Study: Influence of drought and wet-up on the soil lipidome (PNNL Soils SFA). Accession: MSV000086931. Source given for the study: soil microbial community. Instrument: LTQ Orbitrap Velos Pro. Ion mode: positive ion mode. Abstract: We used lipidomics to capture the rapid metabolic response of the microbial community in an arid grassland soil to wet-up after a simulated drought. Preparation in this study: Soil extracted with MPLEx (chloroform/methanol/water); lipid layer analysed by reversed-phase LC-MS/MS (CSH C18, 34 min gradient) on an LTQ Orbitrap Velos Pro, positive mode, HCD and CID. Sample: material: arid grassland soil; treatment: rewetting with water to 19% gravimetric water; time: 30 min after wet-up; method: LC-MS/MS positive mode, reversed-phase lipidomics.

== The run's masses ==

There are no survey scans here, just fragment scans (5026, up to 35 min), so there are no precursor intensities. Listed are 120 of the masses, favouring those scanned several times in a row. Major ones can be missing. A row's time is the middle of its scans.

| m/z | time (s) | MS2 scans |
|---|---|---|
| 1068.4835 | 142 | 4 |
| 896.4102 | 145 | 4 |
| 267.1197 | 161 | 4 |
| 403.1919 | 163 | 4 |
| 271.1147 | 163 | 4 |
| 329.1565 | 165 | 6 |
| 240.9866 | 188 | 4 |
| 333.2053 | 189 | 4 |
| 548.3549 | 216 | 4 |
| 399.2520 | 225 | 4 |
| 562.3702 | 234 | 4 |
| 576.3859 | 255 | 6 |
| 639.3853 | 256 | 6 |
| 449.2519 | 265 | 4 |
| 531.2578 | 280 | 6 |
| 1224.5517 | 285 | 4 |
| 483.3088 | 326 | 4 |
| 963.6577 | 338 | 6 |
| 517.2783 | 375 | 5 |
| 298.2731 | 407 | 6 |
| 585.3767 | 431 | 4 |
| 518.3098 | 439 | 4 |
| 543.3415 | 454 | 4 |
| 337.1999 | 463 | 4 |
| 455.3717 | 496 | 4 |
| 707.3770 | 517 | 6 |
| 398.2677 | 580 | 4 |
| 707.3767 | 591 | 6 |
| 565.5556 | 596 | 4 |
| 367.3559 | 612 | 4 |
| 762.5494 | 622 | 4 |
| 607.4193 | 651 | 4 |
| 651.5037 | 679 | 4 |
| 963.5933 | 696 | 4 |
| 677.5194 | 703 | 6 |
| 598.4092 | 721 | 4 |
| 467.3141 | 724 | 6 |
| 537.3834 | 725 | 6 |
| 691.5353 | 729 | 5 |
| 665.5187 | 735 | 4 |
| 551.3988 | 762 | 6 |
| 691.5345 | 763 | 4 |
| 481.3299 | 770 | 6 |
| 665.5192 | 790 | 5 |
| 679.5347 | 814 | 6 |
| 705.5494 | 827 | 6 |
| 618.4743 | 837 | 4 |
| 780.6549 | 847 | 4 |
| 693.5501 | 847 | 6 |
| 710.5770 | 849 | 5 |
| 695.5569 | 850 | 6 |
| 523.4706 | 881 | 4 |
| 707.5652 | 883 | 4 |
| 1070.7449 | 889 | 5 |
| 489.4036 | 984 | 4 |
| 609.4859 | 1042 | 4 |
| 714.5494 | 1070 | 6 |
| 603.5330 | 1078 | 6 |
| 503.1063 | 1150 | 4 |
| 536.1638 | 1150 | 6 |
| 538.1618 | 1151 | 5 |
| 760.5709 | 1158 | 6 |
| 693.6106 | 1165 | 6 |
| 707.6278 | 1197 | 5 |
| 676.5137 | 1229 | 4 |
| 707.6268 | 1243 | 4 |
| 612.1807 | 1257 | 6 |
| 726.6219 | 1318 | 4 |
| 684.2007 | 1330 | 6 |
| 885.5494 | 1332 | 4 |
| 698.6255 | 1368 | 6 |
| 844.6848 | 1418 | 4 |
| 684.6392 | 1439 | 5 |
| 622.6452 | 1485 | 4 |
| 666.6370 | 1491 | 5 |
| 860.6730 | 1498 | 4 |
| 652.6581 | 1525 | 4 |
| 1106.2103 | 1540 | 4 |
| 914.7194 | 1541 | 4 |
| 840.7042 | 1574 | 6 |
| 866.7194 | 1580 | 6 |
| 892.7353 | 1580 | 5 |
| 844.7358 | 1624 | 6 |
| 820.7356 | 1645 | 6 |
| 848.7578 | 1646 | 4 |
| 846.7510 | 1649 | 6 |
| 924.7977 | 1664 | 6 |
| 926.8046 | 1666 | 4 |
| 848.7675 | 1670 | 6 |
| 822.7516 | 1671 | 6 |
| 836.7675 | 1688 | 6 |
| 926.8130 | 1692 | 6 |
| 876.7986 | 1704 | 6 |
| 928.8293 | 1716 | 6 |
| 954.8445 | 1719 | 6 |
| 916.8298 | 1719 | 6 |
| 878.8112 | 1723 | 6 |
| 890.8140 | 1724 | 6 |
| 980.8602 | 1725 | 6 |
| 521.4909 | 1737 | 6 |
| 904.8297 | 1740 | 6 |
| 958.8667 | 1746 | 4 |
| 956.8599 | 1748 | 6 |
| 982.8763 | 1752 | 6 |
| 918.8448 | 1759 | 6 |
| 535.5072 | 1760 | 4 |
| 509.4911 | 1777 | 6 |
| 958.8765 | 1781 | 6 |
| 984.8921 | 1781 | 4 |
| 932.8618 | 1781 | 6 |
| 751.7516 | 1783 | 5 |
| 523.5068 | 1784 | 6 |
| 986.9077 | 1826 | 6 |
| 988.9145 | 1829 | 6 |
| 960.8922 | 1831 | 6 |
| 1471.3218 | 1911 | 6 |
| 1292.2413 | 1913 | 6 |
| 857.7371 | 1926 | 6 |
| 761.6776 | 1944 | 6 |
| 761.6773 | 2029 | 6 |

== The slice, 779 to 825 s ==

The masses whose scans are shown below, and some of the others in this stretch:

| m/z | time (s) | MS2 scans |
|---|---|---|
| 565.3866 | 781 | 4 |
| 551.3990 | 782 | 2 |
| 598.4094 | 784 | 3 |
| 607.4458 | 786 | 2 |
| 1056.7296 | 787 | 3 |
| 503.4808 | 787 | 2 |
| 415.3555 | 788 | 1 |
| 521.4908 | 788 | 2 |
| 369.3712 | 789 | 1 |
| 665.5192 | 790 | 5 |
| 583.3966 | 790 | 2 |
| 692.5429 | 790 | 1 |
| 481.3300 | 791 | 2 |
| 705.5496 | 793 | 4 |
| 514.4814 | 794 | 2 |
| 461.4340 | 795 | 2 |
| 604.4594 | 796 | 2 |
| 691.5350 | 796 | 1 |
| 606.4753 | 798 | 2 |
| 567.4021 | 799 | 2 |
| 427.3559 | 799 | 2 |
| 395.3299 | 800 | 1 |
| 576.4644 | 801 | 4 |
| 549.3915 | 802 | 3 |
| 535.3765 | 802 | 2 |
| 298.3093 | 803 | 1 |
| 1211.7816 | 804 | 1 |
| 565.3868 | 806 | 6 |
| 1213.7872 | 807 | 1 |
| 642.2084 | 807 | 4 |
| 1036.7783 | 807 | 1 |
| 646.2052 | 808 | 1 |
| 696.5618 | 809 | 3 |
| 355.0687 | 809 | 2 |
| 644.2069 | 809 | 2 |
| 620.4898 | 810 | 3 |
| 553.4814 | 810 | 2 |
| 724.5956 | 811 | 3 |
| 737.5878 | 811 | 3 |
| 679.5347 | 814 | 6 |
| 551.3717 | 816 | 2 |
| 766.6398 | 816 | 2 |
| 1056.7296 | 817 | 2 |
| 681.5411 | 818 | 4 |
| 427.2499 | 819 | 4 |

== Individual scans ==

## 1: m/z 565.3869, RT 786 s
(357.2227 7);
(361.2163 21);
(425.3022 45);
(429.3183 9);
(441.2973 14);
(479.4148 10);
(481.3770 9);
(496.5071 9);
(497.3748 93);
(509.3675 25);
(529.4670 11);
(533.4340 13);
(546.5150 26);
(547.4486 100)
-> Tentative composition C36H53O5+.

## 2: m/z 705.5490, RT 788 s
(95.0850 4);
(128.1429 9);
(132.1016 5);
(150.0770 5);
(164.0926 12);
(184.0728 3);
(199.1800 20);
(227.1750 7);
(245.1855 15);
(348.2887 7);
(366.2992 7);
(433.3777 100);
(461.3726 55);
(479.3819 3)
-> Low-mass fragments fit 150.0770 C6H8N5+, 132.1016 C6H14NO2+, 128.1429 C8H18N+.

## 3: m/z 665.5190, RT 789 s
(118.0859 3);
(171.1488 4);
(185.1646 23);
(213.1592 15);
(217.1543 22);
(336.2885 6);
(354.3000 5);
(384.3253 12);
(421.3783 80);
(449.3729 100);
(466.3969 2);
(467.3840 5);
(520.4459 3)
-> Tentative composition C37H69N4O6+.
Peaks:
  467.3840 = C27H51N2O4+ loss of C10H18N2O2
  449.3729 = C27H49N2O3+
  421.3783 = C26H49N2O2+
  384.3253 = C26H42NO+
  354.3000 = C21H40NO3+
  336.2885 = C21H38NO2+
  217.1543 = C10H21N2O3+
  213.1592 = C11H21N2O2+
  185.1646 = C10H21N2O+
  171.1488 = C9H19N2O+

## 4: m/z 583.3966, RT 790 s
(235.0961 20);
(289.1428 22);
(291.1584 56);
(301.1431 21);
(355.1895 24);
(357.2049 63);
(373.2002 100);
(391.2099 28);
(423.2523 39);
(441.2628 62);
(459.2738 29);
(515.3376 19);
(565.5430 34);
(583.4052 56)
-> Tentative formulas, best first: C36H55O6+ 0.53. Assuming C36H55O6+: assigned ions: 515.3376 C31H47O6+, 459.2738 C27H39O6+, 441.2628 C27H37O5+, 423.2523 C27H35O4+, 391.2099 C22H31O6+, 373.2002 C22H29O5+, 357.2049 C22H29O4+, 355.1895 C22H27O4+, 301.1431 C18H21O4+, 291.1584 C17H23O4+, 289.1428 C17H21O4+, 235.0961 C13H15O4+.

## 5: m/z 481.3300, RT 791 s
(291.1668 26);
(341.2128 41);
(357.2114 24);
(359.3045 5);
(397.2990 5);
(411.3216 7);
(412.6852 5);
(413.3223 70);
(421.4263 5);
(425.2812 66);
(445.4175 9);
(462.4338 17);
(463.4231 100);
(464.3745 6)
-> Tentative composition C31H45O4+. A better scan would help confirm this.

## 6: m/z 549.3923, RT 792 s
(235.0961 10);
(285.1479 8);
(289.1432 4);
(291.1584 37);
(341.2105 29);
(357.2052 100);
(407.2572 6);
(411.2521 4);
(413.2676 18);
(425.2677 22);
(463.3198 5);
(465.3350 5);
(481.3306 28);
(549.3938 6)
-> Tentative composition C36H53O4+. Class: Prenol lipids.
Peaks:
  549.3938 = C36H53O4+ precursor
  481.3306 = C31H45O4+ loss of C5H8
  465.3350 = C31H45O3+ loss of C5H8O
  463.3198 = C31H43O3+ loss of C5H10O
  425.2677 = C27H37O4+ loss of C9H16
  413.2676 = C26H37O4+ loss of C10H16
  411.2521 = C26H35O4+ loss of C10H18
  407.2572 = C27H35O3+ loss of C9H18O
  357.2052 = C22H29O4+ loss of C14H24
  341.2105 = C22H29O3+
  291.1584 = C17H23O4+
  285.1479 = C18H21O3+
  235.0961 = C13H15O4+

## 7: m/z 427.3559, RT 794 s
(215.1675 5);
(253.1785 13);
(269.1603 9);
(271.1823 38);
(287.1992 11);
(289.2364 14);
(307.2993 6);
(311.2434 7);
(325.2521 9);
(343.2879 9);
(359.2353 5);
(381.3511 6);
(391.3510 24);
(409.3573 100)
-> Tentative composition C29H47O2+. Some main peaks are unassigned, so the spectrum may be mixed.

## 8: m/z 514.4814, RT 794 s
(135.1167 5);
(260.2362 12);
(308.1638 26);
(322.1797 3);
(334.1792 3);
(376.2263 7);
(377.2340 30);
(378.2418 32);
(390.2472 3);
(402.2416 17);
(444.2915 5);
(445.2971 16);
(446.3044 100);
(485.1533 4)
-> Tentative composition C31H64NO4+. A better scan would help confirm this. Some main peaks are unassigned, so the spectrum may be mixed.

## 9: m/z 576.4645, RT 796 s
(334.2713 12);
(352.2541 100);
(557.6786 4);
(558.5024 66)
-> Tentative composition C32H66NO5S+.

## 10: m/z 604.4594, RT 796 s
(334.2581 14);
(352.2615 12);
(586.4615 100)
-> Ion formula C33H66NO6S+; adduct and structure open. A better scan would help confirm this. Some main peaks are unassigned, so the spectrum may be mixed.

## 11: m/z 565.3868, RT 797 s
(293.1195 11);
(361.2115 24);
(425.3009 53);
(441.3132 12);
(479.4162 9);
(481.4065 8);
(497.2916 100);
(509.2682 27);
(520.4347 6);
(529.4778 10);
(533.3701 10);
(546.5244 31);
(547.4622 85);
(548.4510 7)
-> Ion formula C36H53O5+; adduct and structure open. A better scan would help confirm this. Some main peaks are unassigned, so the spectrum may be mixed.

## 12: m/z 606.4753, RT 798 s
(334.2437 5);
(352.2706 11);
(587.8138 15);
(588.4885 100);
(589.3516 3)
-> Ion formula C33H68NO6S+; adduct and structure open. A better scan would help confirm this. Some main peaks are unassigned, so the spectrum may be mixed.

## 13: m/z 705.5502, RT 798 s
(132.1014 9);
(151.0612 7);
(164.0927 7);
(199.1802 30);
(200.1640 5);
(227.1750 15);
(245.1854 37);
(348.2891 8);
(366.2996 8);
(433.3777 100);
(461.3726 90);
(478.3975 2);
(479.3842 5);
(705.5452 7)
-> Low-mass fragments fit 132.1014 C6H14NO2+. Tentative formulas, best first: C40H73N4O6+ 0.10.

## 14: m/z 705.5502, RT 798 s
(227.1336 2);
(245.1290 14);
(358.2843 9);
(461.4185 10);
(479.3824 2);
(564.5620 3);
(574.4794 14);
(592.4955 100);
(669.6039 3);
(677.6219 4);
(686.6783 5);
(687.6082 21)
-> Tentative formulas, best first: C38H78N2O7P+ 0.23.

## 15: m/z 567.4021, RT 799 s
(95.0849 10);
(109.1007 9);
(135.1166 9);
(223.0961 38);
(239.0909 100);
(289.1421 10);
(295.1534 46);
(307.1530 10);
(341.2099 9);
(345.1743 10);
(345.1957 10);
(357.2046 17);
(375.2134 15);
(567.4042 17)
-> Tentatively Furoadhyperforin B, CCC(C)C(=O)C12C(=O)C3=C(OC(C(C)(C)O)C3)C(CC=C(C)C)(CC(CC=C(C)C)C1(C)CCC=C(C)C)C2=O or a related isomer (C36H54O5, [M+H]+).
Peaks:
  567.4042 = C36H55O5+ precursor
  357.2046 = C22H29O4+
  341.2099 = C22H29O3+
  307.1530 = C17H23O5+
  295.1534 = C16H23O5+
  289.1421 = C17H21O4+
  239.0909 = C12H15O5+
  223.0961 = C12H15O4+
  135.1166 = C10H15+
  109.1007 = C8H13+
  95.0849 = C7H11+

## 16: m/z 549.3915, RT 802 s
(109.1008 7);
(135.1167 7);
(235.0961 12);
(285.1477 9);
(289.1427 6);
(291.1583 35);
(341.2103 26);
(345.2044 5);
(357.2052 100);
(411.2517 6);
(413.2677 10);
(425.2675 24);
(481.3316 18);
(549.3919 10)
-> Tentative composition C36H53O4+.
Peaks:
  549.3919 = C36H53O4+ precursor
  481.3316 = C31H45O4+ loss of C5H8
  425.2675 = C27H37O4+ loss of C9H16
  413.2677 = C26H37O4+ loss of C10H16
  411.2517 = C26H35O4+ loss of C10H18
  357.2052 = C22H29O4+ loss of C14H24
  345.2044 = C21H29O4+
  341.2103 = C22H29O3+
  291.1583 = C17H23O4+
  289.1427 = C17H21O4+
  285.1477 = C18H21O3+
  235.0961 = C13H15O4+
  135.1167 = C10H15+
  109.1008 = C8H13+

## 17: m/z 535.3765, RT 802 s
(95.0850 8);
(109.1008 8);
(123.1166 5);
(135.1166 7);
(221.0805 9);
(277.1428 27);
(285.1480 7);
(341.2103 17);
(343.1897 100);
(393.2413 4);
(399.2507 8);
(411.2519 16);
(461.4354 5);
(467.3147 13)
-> Tentative composition C35H51O4+. Class: Prenol lipids.
Peaks:
  467.3147 = C30H43O4+ loss of C5H8
  411.2519 = C26H35O4+ loss of C9H16
  399.2507 = C25H35O4+ loss of C10H16
  393.2413 = C26H33O3+ loss of C9H18O
  343.1897 = C21H27O4+ loss of C14H24
  341.2103 = C22H29O3+ loss of C13H22O
  285.1480 = C18H21O3+
  277.1428 = C16H21O4+
  221.0805 = C12H13O4+
  135.1166 = C10H15+
  123.1166 = C9H15+
  109.1008 = C8H13+
  95.0850 = C7H11+

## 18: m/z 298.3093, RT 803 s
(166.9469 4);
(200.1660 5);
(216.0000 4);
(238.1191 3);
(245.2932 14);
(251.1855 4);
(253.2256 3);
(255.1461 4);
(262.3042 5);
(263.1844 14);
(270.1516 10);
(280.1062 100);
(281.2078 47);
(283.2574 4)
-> Tentative composition C19H40NO+.

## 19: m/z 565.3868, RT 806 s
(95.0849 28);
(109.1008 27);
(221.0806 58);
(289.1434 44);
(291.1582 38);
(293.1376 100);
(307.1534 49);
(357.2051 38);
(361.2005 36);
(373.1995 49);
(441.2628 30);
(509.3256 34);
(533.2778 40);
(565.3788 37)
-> C36H53O5+; most likely C36H52O5 as [M+H]+. No structure assigned. Class: Prenol lipids.
Ranked candidates for C36H52O5 [M+H]+:
  CCC(C)C(=O)C12C(=O)C3=C(OC(C)(C)C4OC34)C(CC=C(C)C)(CC(CC=C(C)C)C1(C)CCC=C(C)C)C2=O (in silico) 0.10
  CCC(C)C(=O)C12C(=O)C3(CC=C(C)CCC=C(C)C)CC(C(C4OC4(C)C)C(CC=C(C)C)(C3=O)C1=O)C2(C)C 0.04
  none of these 0.86
Peaks:
  509.3256 = C32H45O5+ loss of C4H8
  441.2628 = C27H37O5+ loss of C9H16
  373.1995 = C22H29O5+ loss of C14H24
  361.2005 = C21H29O5+
  357.2051 = C22H29O4+
  307.1534 = C17H23O5+
  293.1376 = C16H21O5+
  291.1582 = C17H23O4+
  289.1434 = C17H21O4+
  221.0806 = C12H13O4+
  109.1008 = C8H13+
  95.0849 = C7H11+

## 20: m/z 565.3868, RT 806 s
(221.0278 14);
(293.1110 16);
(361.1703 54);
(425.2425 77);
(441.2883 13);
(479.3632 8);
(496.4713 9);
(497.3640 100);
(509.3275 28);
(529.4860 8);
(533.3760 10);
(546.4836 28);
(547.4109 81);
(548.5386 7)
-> Tentative composition C36H53O5+. A better scan would help confirm this. Some main peaks are unassigned, so the spectrum may be mixed.

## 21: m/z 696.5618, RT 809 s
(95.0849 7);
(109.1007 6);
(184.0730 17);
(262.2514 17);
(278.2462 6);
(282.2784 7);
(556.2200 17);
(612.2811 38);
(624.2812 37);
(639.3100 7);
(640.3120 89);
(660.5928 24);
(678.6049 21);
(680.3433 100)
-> Low-mass fragments fit 109.1007 C8H13+, 95.0849 C7H11+.

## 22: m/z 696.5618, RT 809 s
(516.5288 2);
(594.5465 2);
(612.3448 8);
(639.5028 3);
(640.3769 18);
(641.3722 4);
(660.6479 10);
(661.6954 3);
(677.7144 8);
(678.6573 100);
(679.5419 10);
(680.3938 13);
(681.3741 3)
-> Reads as inorganic or metal-containing ion.

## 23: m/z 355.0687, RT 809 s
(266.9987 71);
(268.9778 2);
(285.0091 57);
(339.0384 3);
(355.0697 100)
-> Reads as siloxane background ion.

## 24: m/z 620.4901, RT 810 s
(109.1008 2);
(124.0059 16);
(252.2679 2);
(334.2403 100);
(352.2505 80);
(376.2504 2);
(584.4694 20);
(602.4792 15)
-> Tentatively Sulfobacin A, CC(C)CCCCCCCCCCCC(O)CC(=O)NC(CS(=O)(=O)O)C(O)CCCCCCCCCCCC(C)C or a related isomer (C34H69NO6S, [M+H]+).
Peaks:
  602.4792 = C34H68NO5S+ loss of H2O
  584.4694 = C34H66NO4S+ loss of 2 H2O
  352.2505 = C17H38NO4S+
  334.2403 = C17H36NO3S+
  124.0059 = C2H6NO3S+

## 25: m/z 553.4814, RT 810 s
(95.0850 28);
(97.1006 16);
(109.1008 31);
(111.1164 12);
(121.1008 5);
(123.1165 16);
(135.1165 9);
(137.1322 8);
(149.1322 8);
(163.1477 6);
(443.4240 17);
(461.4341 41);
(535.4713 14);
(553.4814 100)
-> Tentative composition C34H65O5+.
Peaks:
  553.4814 = C34H65O5+ precursor
  535.4713 = C34H63O4+ loss of H2O
  461.4341 = C31H57O2+ loss of C3H8O3
  443.4240 = C31H55O+
  163.1477 = C12H19+
  149.1322 = C11H17+
  137.1322 = C10H17+
  135.1165 = C10H15+
  123.1165 = C9H15+
  121.1008 = C9H13+
  111.1164 = C8H15+
  109.1008 = C8H13+
  97.1006 = C7H13+
  95.0850 = C7H11+

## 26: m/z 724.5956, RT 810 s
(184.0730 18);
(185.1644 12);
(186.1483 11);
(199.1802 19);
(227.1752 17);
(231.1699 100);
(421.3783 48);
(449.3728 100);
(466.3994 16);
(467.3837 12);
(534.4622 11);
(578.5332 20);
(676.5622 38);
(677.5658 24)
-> Not annotated.

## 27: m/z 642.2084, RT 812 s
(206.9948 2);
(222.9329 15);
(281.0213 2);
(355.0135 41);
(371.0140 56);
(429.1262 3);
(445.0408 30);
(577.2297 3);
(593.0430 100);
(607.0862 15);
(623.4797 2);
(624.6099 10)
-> Reads as siloxane background ion. A better scan would help confirm this.

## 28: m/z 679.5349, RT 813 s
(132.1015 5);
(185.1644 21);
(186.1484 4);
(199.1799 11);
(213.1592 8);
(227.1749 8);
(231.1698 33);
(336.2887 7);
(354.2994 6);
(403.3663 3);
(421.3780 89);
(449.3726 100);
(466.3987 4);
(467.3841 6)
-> Tentative formulas, best first: C36H76N2O7P+ 0.16.

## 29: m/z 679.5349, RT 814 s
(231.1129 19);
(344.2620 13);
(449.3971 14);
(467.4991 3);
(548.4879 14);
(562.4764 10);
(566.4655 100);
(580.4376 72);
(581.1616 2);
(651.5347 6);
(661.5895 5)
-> Tentative formulas, best first: C36H76N2O7P+ 0.16.

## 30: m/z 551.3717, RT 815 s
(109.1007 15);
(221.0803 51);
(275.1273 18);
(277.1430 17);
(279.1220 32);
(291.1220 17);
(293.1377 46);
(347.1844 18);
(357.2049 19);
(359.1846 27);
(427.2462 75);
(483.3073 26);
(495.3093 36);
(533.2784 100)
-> Tentative composition C35H51O5+.
Ranked candidates for C35H50O5 [M+H]+:
  CC(C)=CCCC1(C)C(CC=C(C)C)CC2(CC=C(C)C)C(=O)C1(C(=O)C(C)C)C(=O)C1=C2OC(C)(C)C2OC12 (in silico) 0.06
  CC(C)=CCCC(C)=CCC12CC3C(C4OC4(C)C)C(CC=C(C)C)(C1=O)C(=O)C(C(=O)C(C)C)(C2=O)C3(C)C 0.04
  none of these 0.90
Peaks:
  495.3093 = C31H43O5+ loss of C4H8
  483.3073 = C30H43O5+ loss of C5H8
  427.2462 = C26H35O5+ loss of C9H16
  359.1846 = C21H27O5+ loss of C14H24
  357.2049 = C22H29O4+ loss of C13H22O
  347.1844 = C20H27O5+
  293.1377 = C16H21O5+
  291.1220 = C16H19O5+
  279.1220 = C15H19O5+
  277.1430 = C16H21O4+
  275.1273 = C16H19O4+
  221.0803 = C12H13O4+
  109.1007 = C8H13+

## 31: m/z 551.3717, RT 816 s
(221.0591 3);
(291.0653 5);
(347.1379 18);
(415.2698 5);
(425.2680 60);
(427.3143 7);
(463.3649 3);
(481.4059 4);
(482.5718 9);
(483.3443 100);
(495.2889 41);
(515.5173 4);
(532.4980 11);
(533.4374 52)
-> Tentative composition C35H51O5+. A better scan would help confirm this.
Peaks:
  483.3443 = C31H47O4+ loss of C4H4O
  425.2680 = C27H37O4+ loss of C8H14O

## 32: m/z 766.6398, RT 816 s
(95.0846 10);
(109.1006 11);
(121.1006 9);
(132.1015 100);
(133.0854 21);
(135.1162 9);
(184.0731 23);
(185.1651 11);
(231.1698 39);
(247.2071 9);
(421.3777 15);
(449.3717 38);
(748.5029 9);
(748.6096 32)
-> Low-mass fragments fit 135.1162 C10H15+, 133.0854 C6H13O3+, 132.1015 C6H14NO2+, 121.1006 C9H13+, 109.1006 C8H13+, 95.0846 C7H11+. Often a marker: 133.0854 (polyethylene glycol unit); isomers are possible.

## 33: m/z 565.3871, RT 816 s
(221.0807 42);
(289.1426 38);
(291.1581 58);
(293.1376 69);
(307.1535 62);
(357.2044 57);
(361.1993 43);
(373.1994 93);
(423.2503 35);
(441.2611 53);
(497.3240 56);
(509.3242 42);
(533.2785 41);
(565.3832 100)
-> Mass differences fit C4H8 to 509.3242, C5H8 to 497.3240. Tentative formulas, best first: C36H53O5+ 0.87. Assuming C36H53O5+: fragments: 509.3242 C32H45O5+, 497.3240 C31H45O5+, 441.2611 C27H37O5+, 423.2503 C27H35O4+, 373.1994 C22H29O5+, 361.1993 C21H29O5+, 357.2044 C22H29O4+, 307.1535 C17H23O5+, 293.1376 C16H21O5+, 291.1581 C17H23O4+, 289.1426 C17H21O4+, 221.0807 C12H13O4+.

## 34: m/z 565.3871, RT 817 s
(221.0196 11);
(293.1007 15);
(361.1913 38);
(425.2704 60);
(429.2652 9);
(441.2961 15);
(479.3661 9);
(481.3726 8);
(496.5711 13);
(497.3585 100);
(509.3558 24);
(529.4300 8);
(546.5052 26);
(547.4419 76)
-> Ion formula C36H53O5+; adduct and structure open. A better scan would help confirm this.

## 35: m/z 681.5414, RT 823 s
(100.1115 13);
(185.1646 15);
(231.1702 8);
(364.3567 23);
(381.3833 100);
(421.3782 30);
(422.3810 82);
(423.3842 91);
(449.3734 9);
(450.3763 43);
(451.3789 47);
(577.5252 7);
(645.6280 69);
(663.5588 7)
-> Low-mass fragments fit 100.1115 C6H14N+.

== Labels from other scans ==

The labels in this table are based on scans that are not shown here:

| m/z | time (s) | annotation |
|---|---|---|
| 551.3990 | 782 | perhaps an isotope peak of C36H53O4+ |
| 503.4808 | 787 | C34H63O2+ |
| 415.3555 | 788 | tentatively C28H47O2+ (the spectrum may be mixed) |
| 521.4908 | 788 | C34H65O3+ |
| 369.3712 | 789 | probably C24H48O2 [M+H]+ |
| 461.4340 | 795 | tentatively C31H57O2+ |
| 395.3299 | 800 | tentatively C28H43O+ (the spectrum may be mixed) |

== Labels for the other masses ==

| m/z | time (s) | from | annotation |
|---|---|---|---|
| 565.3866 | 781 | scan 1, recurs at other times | tentatively C36H53O5+ (perhaps background, or a peak's tail) |
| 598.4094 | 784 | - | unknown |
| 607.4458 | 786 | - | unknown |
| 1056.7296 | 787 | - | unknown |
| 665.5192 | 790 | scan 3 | tentatively C37H69N4O6+ |
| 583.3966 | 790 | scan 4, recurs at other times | unknown (perhaps background, or a peak's tail) |
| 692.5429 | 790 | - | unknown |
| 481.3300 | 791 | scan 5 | tentatively C31H45O4+ |
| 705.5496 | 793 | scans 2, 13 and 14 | unknown |
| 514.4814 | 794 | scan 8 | tentatively C31H64NO4+ (the spectrum may be mixed) |
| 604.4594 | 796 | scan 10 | probably C33H66NO6S+ (the spectrum may be mixed) |
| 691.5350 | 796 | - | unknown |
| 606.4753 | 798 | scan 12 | probably C33H68NO6S+ (the spectrum may be mixed) |
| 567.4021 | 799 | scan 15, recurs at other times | tentatively Furoadhyperforin B or an isomer, C36H54O5 [M+H]+ (perhaps background, or a peak's tail) |
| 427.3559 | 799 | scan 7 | tentatively C29H47O2+ (the spectrum may be mixed) |
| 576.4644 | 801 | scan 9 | tentatively C32H66NO5S+ |
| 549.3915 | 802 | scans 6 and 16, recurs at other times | tentatively C36H53O4+ (perhaps background, or a peak's tail) |
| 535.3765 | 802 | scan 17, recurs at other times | tentatively C35H51O4+ (perhaps background, or a peak's tail) |
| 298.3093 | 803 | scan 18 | tentatively C19H40NO+ |
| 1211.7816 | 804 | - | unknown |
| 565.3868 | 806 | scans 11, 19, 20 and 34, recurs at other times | probably C36H52O5 [M+H]+ (perhaps background, or a peak's tail) |
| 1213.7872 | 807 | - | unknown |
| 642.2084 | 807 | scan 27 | probably a siloxane background ion |
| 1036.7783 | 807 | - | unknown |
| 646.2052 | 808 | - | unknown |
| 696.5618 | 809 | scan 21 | unknown |
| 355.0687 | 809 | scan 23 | probably a siloxane background ion |
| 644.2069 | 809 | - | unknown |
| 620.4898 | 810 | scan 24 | tentatively Sulfobacin A or an isomer, C34H69NO6S [M+H]+ |
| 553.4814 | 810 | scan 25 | tentatively C34H65O5+ |
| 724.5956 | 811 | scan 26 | unknown |
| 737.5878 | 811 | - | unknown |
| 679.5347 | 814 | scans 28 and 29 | unknown |
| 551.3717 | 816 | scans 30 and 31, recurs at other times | tentatively C35H51O5+ (perhaps background, or a peak's tail) |
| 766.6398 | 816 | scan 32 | unknown |
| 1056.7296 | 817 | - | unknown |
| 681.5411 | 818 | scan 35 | unknown |
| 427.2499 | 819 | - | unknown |